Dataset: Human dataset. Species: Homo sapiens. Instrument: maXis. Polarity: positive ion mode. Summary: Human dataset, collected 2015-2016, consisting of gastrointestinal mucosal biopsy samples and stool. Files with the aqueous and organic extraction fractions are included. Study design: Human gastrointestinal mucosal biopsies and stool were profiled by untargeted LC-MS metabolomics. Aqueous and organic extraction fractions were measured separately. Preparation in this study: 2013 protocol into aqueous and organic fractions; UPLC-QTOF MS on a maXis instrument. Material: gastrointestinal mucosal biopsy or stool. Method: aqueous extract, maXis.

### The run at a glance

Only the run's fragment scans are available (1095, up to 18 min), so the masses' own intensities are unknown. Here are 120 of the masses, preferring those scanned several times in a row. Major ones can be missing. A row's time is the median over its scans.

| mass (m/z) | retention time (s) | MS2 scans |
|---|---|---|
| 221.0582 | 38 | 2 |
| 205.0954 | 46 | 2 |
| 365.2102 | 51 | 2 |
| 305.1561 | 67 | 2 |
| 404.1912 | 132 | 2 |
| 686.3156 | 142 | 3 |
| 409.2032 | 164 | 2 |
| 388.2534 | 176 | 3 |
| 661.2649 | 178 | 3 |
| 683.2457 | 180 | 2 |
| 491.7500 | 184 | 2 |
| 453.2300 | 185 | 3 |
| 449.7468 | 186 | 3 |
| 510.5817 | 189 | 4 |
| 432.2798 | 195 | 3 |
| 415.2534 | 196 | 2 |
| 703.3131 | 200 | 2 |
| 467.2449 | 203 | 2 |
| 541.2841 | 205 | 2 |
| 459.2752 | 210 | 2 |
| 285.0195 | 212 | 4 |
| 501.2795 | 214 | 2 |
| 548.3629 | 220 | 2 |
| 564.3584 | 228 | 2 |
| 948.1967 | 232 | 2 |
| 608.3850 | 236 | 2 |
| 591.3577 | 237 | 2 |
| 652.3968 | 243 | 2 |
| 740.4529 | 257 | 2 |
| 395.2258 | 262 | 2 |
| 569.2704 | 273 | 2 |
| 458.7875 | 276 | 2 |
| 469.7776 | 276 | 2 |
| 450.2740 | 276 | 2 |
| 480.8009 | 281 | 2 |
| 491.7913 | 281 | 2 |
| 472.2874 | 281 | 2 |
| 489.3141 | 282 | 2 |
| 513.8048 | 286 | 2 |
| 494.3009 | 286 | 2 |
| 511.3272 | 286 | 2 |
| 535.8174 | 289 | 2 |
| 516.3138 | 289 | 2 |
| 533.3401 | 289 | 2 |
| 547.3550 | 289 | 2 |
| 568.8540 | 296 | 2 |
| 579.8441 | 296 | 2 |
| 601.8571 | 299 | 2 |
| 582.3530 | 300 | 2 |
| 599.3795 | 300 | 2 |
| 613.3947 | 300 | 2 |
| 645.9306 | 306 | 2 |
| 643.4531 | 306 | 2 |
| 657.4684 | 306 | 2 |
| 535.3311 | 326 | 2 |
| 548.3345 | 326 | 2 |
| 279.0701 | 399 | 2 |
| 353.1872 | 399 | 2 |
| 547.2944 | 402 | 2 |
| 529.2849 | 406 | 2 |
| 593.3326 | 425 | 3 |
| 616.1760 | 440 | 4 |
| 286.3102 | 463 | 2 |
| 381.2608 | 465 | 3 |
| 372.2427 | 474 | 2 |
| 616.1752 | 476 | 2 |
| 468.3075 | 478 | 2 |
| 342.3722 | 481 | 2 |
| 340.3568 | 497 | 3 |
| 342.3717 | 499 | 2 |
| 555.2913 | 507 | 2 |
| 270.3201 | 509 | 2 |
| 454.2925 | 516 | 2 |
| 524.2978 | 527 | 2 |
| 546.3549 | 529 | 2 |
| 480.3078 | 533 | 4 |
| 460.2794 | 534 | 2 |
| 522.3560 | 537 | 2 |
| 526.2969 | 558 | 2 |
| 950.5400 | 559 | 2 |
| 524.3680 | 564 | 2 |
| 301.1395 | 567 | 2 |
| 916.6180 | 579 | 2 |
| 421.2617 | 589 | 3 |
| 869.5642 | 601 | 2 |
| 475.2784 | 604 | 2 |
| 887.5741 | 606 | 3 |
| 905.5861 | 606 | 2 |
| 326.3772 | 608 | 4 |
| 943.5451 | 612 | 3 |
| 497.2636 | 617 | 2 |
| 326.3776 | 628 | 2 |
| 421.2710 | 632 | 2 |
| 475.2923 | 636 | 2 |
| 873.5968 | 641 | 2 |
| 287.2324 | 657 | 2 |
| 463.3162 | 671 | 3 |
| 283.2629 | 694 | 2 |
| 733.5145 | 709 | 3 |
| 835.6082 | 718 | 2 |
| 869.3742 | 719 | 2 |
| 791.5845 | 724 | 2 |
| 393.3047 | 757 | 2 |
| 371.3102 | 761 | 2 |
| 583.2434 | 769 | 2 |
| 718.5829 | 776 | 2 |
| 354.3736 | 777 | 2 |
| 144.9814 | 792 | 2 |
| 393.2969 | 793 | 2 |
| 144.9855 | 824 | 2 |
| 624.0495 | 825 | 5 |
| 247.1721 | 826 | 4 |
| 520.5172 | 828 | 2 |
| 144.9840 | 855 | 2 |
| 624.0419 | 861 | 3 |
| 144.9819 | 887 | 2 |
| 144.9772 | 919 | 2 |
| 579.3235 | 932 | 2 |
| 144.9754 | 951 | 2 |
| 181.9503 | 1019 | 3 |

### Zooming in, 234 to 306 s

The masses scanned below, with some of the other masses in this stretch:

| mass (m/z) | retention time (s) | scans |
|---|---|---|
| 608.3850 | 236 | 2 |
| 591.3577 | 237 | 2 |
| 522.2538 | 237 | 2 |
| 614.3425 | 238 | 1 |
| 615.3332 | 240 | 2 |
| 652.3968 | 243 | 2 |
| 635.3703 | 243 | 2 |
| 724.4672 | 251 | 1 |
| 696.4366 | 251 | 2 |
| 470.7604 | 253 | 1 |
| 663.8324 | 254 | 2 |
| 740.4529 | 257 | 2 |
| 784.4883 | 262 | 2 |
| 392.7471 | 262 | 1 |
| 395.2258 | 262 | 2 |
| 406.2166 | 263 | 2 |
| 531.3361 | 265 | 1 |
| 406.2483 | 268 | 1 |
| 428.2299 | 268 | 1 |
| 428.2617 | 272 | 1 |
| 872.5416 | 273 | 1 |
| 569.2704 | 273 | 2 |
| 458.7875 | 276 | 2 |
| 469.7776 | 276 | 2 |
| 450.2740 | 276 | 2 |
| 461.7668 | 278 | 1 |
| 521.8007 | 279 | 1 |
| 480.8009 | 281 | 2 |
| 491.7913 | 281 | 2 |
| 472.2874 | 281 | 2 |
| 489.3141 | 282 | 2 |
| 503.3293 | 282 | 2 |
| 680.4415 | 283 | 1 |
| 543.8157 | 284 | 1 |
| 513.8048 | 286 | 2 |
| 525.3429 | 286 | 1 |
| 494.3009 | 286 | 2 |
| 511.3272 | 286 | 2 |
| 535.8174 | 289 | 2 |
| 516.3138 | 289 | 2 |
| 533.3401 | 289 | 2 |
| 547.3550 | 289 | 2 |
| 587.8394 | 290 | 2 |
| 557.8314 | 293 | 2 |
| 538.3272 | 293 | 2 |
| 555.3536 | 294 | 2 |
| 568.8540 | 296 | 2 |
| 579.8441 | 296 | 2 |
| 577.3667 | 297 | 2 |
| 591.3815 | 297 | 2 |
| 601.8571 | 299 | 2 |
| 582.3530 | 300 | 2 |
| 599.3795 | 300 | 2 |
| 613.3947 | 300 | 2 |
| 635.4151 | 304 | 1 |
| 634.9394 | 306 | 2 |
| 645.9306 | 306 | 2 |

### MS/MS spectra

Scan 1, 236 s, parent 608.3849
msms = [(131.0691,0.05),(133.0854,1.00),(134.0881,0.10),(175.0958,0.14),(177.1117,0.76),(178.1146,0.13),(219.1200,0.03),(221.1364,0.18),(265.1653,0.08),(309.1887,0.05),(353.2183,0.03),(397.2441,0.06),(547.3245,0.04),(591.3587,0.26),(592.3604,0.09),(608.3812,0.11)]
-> Precursor loses NH3 to 591.3587. Likely HO-PEG13-OH, OCCOCCOCCOCCOCCOCCOCCOCCOCCOCCOCCOCCOCCO (C26H54O14, [M+NH4]+). Class: Organooxygen compounds.
Structure candidates for C26H54O14 [M+NH4]+, most likely first: 0.83 HO-PEG13-OH, OCCOCCOCCOCCOCCOCCOCCOCCOCCOCCOCCOCCOCCO; 0.17 other

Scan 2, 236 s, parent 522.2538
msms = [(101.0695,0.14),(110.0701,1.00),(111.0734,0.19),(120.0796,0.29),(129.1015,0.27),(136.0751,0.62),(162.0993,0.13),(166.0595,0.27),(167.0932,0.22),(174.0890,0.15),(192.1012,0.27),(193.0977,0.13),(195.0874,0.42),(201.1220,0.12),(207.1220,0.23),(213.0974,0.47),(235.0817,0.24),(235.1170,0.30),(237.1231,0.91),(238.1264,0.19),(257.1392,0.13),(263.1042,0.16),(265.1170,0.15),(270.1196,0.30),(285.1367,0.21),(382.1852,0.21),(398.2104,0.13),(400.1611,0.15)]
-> Small ions: 101.0695 C4H9N2O+.

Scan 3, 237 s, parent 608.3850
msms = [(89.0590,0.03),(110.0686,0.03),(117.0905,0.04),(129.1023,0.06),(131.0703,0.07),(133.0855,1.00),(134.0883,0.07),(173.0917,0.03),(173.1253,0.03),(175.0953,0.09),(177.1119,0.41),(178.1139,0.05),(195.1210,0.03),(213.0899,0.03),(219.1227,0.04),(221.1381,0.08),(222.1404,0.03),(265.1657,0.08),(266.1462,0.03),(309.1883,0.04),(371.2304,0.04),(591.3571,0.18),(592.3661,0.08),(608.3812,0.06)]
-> Precursor loses NH3 to 591.3571. Peaks explained: 177.1119 C8H17O4+, 133.0855 C6H13O3+. Likely HO-PEG13-OH, OCCOCCOCCOCCOCCOCCOCCOCCOCCOCCOCCOCCOCCO (C26H54O14, [M+NH4]+). Class: Organooxygen compounds.
Structure candidates for C26H54O14 [M+NH4]+, most likely first: 0.72 HO-PEG13-OH, OCCOCCOCCOCCOCCOCCOCCOCCOCCOCCOCCOCCOCCO; 0.28 other

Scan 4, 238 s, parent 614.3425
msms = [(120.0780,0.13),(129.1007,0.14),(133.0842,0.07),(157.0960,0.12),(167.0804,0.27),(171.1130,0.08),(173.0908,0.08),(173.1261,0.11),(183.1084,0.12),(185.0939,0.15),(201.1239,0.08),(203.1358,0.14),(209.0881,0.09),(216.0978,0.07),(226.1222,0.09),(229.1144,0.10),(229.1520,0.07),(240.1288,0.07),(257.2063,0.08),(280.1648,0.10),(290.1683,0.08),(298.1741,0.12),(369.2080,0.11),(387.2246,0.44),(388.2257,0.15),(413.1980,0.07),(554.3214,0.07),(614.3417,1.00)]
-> Precursor loses C2H4O2 to 554.3214.

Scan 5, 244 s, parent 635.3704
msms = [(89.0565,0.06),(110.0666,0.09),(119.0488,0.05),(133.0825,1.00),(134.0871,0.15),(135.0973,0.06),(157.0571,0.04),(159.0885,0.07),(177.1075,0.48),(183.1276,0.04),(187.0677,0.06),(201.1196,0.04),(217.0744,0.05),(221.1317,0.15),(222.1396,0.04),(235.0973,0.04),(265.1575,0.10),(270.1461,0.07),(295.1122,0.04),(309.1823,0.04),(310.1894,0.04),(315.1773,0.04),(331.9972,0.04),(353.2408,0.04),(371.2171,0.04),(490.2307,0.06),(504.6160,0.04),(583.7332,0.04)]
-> Ion formula probably C35H51N6O3S+. This spectrum alone may not be enough to confirm it.
Structure candidates for C35H50N6O3S [M+H]+, most likely first: 0.47 CC(C)c1nc(CN(C)C(=O)NC(CCN2CCOCC2)C(=O)NC(CCC(N)Cc2ccccc2)Cc2ccccc2)cs1; 0.53 other

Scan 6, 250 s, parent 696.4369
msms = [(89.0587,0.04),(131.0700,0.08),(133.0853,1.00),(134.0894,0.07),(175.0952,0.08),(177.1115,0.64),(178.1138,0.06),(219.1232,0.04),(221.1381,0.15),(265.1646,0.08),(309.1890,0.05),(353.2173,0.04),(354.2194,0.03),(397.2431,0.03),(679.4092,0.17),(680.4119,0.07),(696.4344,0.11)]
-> Precursor loses NH3 to 679.4092. Assigned product ions: 679.4092 C30H63O16+, 177.1115 C8H17O4+, 133.0853 C6H13O3+. Tentatively HO-PEG15-OH, OCCOCCOCCOCCOCCOCCOCCOCCOCCOCCOCCOCCOCCOCCOCCO (C30H62O16, [M+NH4]+). Class: Organooxygen compounds.
Structure candidates for C30H62O16 [M+NH4]+, most likely first: 0.70 HO-PEG15-OH, OCCOCCOCCOCCOCCOCCOCCOCCOCCOCCOCCOCCOCCOCCOCCO; 0.30 other

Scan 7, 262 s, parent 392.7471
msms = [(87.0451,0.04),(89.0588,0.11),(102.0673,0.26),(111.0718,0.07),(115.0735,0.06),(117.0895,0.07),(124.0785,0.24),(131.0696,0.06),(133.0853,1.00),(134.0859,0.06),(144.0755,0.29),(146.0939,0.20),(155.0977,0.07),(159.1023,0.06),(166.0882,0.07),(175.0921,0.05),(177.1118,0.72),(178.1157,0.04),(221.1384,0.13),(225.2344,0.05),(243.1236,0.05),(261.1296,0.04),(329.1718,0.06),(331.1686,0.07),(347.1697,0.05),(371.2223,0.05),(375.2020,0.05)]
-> Small ions: 144.0755 C5H10N3O2+, 89.0588 C4H9O2+.

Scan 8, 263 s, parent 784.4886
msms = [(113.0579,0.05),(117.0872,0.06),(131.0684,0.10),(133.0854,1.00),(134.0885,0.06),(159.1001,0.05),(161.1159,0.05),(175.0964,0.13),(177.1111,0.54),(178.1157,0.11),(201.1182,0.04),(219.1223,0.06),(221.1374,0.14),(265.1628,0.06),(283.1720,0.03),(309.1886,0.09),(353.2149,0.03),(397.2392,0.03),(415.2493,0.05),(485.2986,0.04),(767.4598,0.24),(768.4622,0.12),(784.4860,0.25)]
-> Precursor loses NH3 to 767.4598. Likely HO-PEG17-OH, OCCOCCOCCOCCOCCOCCOCCOCCOCCOCCOCCOCCOCCOCCOCCOCCOCCO (C34H70O18, [M+NH4]+). Class: Organooxygen compounds.
Structure candidates for C34H70O18 [M+NH4]+, most likely first: 0.75 HO-PEG17-OH, OCCOCCOCCOCCOCCOCCOCCOCCOCCOCCOCCOCCOCCOCCOCCOCCOCCO; 0.25 other

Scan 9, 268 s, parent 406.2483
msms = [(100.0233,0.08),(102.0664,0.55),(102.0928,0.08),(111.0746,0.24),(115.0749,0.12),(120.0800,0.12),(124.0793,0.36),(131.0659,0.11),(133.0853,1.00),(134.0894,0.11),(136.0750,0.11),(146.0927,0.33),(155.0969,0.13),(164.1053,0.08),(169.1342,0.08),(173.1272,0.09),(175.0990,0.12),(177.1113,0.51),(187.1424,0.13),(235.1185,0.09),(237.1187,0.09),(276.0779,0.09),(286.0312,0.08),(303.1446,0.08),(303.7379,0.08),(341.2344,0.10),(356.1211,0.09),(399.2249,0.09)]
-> Small ions: 169.1342 C9H17N2O+.

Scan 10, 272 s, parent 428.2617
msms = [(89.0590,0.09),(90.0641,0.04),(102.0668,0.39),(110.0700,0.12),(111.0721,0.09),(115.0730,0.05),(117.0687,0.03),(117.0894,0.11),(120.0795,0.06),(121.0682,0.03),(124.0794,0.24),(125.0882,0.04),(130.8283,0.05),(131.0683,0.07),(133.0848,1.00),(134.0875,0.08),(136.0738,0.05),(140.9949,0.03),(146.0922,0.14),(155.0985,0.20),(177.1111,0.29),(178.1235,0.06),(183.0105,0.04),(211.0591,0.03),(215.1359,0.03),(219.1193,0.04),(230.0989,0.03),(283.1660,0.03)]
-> Ion formula probably C22H38NO7+. This spectrum alone may not be enough to confirm it.

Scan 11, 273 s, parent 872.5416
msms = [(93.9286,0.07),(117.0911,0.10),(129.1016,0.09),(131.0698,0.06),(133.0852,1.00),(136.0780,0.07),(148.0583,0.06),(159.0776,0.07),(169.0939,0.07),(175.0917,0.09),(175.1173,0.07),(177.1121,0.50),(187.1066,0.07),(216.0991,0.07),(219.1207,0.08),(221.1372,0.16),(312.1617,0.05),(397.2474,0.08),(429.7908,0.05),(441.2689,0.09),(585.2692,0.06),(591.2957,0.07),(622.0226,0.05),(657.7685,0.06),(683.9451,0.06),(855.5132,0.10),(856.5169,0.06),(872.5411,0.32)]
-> Assigned ions: 855.5132 C38H79O20+, 441.2689 C20H41O10+, 221.1372 C10H21O5+, 177.1121 C8H17O4+, 133.0852 C6H13O3+, 117.0911 C6H13O2+. Likely OCCOCCOCCOCCOCCOCCOCCOCCOCCOCCOCCOCCOCCOCCOCCOCCOCCOCCOCCO (C38H78O20, [M+NH4]+).
Structure candidates for C38H78O20 [M+NH4]+, most likely first: 0.73 OCCOCCOCCOCCOCCOCCOCCOCCOCCOCCOCCOCCOCCOCCOCCOCCOCCOCCOCCO; 0.27 other

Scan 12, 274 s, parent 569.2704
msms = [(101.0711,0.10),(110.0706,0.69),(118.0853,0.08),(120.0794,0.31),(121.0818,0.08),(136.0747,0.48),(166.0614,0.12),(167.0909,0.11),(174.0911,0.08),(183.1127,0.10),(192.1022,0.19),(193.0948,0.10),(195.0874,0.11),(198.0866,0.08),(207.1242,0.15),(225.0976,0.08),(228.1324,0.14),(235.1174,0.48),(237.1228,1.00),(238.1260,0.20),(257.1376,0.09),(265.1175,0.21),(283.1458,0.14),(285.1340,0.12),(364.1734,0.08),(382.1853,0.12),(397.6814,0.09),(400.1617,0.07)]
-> Small ions: 118.0853 C5H12NO2+, 101.0711 C4H9N2O+.

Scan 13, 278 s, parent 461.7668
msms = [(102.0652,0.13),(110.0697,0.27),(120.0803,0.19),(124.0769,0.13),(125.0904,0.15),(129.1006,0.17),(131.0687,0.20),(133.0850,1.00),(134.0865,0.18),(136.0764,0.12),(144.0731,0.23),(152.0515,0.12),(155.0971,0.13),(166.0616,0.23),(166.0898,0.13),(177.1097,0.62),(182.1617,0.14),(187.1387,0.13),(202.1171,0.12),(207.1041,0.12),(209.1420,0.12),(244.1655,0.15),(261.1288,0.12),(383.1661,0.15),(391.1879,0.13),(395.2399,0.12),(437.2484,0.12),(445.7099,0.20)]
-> Small ions: 136.0764 C8H10NO+, 120.0803 C8H10N+. Often a marker: 120.0803 (phenylalanine immonium); isomers are possible.

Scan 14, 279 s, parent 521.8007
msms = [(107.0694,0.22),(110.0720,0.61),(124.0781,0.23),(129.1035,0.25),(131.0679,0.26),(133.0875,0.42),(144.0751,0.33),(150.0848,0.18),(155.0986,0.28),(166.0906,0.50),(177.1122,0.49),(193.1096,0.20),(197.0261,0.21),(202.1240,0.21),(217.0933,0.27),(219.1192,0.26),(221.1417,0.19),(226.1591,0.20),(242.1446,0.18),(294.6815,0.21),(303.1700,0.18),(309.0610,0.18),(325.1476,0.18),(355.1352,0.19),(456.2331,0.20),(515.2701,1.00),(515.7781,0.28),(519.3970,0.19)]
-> Small ions: 144.0751 C5H10N3O2+, 107.0694 C4H11O3+.

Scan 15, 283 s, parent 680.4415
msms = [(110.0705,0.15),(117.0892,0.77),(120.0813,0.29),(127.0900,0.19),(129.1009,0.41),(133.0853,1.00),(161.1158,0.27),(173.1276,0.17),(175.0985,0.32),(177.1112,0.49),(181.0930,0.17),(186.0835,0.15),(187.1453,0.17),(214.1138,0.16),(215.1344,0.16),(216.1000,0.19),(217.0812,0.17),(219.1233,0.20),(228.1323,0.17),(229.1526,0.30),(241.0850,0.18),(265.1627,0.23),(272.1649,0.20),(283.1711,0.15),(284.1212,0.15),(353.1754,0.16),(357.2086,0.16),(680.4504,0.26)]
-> Small ions: 120.0813 C8H10N+. Often a marker: 120.0813 (phenylalanine immonium); isomers are possible.

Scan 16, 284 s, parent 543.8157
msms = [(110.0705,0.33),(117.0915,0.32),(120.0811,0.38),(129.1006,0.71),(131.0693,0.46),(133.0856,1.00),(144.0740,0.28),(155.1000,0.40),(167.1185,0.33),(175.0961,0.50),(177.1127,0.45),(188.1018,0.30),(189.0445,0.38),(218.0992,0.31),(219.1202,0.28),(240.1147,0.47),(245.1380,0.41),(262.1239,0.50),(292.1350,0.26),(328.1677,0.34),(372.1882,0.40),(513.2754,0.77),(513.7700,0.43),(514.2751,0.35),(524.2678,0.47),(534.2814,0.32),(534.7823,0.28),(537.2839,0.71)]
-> Small ions: 167.1185 C9H15N2O+, 120.0811 C8H10N+, 117.0915 C6H13O2+. Often a marker: 120.0811 (phenylalanine immonium); isomers are possible.

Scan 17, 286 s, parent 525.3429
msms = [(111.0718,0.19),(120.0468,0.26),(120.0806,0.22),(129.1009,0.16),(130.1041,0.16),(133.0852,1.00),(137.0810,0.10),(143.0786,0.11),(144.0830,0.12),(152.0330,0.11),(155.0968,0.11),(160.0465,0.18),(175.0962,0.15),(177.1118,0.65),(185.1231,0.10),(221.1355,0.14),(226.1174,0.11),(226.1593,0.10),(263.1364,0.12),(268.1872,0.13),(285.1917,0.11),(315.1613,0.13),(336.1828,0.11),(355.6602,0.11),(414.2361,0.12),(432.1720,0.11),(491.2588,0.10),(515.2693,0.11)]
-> Small ions: 120.0806 C8H10N+. Often a marker: 120.0806 (phenylalanine immonium); isomers are possible.

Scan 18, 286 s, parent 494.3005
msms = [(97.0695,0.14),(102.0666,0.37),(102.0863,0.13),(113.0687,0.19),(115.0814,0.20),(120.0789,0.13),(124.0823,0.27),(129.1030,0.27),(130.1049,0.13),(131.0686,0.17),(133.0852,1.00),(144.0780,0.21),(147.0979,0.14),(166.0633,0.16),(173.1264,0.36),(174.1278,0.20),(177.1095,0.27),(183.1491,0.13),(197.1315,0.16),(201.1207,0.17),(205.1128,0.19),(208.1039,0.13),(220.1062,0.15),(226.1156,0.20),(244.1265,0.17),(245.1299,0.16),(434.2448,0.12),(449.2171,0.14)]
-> Small ions: 174.1278 C12H16N+, 129.1030 C6H13N2O+.

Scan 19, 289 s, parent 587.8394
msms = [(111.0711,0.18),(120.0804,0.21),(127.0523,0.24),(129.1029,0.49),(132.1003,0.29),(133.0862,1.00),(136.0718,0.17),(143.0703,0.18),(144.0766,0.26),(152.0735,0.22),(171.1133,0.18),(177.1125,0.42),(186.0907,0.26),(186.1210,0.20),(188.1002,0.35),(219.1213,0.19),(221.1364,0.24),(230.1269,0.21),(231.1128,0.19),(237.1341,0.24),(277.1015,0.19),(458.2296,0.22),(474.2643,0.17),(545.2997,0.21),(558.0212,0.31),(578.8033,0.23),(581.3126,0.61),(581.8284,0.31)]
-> Small ions: 129.1029 C6H13N2O+, 120.0804 C8H10N+. Often a marker: 120.0804 (phenylalanine immonium); isomers are possible.

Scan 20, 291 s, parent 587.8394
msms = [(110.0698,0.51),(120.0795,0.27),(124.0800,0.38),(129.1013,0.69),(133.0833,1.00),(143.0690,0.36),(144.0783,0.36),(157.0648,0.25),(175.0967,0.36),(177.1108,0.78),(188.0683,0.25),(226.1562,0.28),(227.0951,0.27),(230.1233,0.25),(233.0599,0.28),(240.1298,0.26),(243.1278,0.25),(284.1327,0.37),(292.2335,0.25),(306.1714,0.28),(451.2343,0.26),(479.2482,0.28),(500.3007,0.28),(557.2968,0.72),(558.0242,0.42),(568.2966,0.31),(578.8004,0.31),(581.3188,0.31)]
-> No confident match or formula.

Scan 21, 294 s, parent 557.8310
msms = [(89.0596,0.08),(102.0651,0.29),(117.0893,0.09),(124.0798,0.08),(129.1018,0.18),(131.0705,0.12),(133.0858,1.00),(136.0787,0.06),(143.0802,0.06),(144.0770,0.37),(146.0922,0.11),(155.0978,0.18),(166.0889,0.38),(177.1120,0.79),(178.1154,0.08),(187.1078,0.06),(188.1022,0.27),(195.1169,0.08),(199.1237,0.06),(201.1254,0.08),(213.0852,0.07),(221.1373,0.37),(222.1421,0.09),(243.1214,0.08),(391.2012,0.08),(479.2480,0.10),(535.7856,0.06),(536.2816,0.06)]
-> Small ions: 102.0651 C3H8N3O+, 89.0596 C4H9O2+.

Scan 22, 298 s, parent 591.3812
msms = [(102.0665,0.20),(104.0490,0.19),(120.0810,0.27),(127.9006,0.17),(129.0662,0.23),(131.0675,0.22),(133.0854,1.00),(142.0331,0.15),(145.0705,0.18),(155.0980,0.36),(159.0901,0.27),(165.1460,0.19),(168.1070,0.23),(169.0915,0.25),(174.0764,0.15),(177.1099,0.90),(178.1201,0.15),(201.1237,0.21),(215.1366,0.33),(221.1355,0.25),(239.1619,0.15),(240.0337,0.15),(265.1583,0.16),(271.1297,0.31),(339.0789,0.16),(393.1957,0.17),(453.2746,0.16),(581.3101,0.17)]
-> Small ions: 120.0810 C8H10N+, 104.0490 C7H6N+. Often a marker: 120.0810 (phenylalanine immonium); isomers are possible.

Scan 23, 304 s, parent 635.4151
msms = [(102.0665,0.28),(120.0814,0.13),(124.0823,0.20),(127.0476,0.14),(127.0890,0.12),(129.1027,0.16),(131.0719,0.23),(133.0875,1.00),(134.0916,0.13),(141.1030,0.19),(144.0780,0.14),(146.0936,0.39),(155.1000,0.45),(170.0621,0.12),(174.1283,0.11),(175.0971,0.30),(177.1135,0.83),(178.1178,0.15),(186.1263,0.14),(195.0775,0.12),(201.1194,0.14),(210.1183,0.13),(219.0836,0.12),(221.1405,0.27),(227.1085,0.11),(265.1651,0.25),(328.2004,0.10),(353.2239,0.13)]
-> Small ions: 174.1283 C12H16N+, 141.1030 C7H13N2O+, 129.1027 C6H13N2O+, 120.0814 C8H10N+.

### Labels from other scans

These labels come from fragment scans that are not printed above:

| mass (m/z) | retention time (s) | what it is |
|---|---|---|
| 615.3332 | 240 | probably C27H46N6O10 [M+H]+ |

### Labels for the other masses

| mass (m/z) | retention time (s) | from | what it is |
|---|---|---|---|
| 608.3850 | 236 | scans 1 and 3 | likely HO-PEG13-OH, C26H54O14 [M+NH4]+, usually a lab contaminant |
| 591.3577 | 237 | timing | probably [M+H]+ of the molecule that gives 608.3850 (likely HO-PEG13-OH), usually a lab contaminant |
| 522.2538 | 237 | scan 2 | not assigned |
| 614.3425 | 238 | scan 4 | not assigned |
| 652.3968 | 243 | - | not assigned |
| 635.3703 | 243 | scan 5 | tentatively C35H51N6O3S+ |
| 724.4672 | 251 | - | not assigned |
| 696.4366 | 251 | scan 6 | tentatively HO-PEG15-OH, C30H62O16 [M+NH4]+, usually a lab contaminant |
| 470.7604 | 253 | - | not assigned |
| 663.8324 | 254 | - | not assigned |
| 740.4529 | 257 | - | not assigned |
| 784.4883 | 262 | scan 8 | likely HO-PEG17-OH, C34H70O18 [M+NH4]+, usually a lab contaminant |
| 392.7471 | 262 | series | likely a PEG-type polymer or detergent, one of a series 44.026 Da apart in neutral mass |
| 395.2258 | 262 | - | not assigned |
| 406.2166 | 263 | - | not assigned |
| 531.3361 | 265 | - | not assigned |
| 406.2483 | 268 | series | likely a PEG-type polymer or detergent, one of a series 44.026 Da apart in neutral mass |
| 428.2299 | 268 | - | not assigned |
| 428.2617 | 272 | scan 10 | tentatively C22H38NO7+, in a PEG-type series, so probably a contaminant |
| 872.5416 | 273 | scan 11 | likely OCCOCCOCCOCCOCCOCCOCCOCCOCCOCCOCCOCCOCCOCCOCCOCCOCCOCCOCCO, C38H78O20 [M+NH4]+, usually a lab contaminant |
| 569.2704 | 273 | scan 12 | not assigned |
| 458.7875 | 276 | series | likely a PEG-type polymer or detergent, one of a series 44.026 Da apart in neutral mass |
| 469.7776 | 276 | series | likely a PEG-type polymer or detergent, one of a series 44.026 Da apart in neutral mass |
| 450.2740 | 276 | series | likely a PEG-type polymer or detergent, one of a series 44.026 Da apart in neutral mass |
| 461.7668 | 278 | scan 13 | not assigned |
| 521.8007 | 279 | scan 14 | not assigned |
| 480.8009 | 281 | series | likely a PEG-type polymer or detergent, one of a series 44.026 Da apart in neutral mass |
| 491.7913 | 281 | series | likely a PEG-type polymer or detergent, one of a series 44.026 Da apart in neutral mass |
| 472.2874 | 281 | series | likely a PEG-type polymer or detergent, one of a series 44.026 Da apart in neutral mass |
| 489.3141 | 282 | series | likely a PEG-type polymer or detergent, one of a series 44.026 Da apart in neutral mass |
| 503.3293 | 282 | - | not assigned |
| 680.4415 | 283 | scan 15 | not assigned |
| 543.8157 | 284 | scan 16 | not assigned |
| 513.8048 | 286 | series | likely a PEG-type polymer or detergent, one of a series 44.026 Da apart in neutral mass |
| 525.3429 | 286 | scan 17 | not assigned |
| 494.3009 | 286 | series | likely a PEG-type polymer or detergent, one of a series 44.026 Da apart in neutral mass |
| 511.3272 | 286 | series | likely a PEG-type polymer or detergent, one of a series 44.026 Da apart in neutral mass |
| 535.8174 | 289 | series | likely a PEG-type polymer or detergent, one of a series 44.026 Da apart in neutral mass |
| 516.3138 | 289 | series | likely a PEG-type polymer or detergent, one of a series 44.026 Da apart in neutral mass |
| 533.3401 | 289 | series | likely a PEG-type polymer or detergent, one of a series 44.026 Da apart in neutral mass |
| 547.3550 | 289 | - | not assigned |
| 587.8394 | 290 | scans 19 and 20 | not assigned |
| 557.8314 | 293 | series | likely a PEG-type polymer or detergent, one of a series 44.026 Da apart in neutral mass |
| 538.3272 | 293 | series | likely a PEG-type polymer or detergent, one of a series 44.026 Da apart in neutral mass |
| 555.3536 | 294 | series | likely a PEG-type polymer or detergent, one of a series 44.026 Da apart in neutral mass |
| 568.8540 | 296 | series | likely a PEG-type polymer or detergent, one of a series 44.026 Da apart in neutral mass |
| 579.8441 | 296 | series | likely a PEG-type polymer or detergent, one of a series 44.026 Da apart in neutral mass |
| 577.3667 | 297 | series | likely a PEG-type polymer or detergent, one of a series 44.026 Da apart in neutral mass |
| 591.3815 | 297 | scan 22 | not assigned |
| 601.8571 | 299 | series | likely a PEG-type polymer or detergent, one of a series 44.026 Da apart in neutral mass |
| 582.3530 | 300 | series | likely a PEG-type polymer or detergent, one of a series 44.026 Da apart in neutral mass |
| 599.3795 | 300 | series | likely a PEG-type polymer or detergent, one of a series 44.026 Da apart in neutral mass |
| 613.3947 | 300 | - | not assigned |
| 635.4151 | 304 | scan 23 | not assigned |
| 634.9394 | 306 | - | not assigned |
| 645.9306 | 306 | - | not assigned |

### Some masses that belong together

- At 236 s, 2 masses probably come from one molecule, likely HO-PEG13-OH (C26H54O14), usually a lab contaminant: 608.3850 [M+NH4]+ and 591.3577 [M+H]+.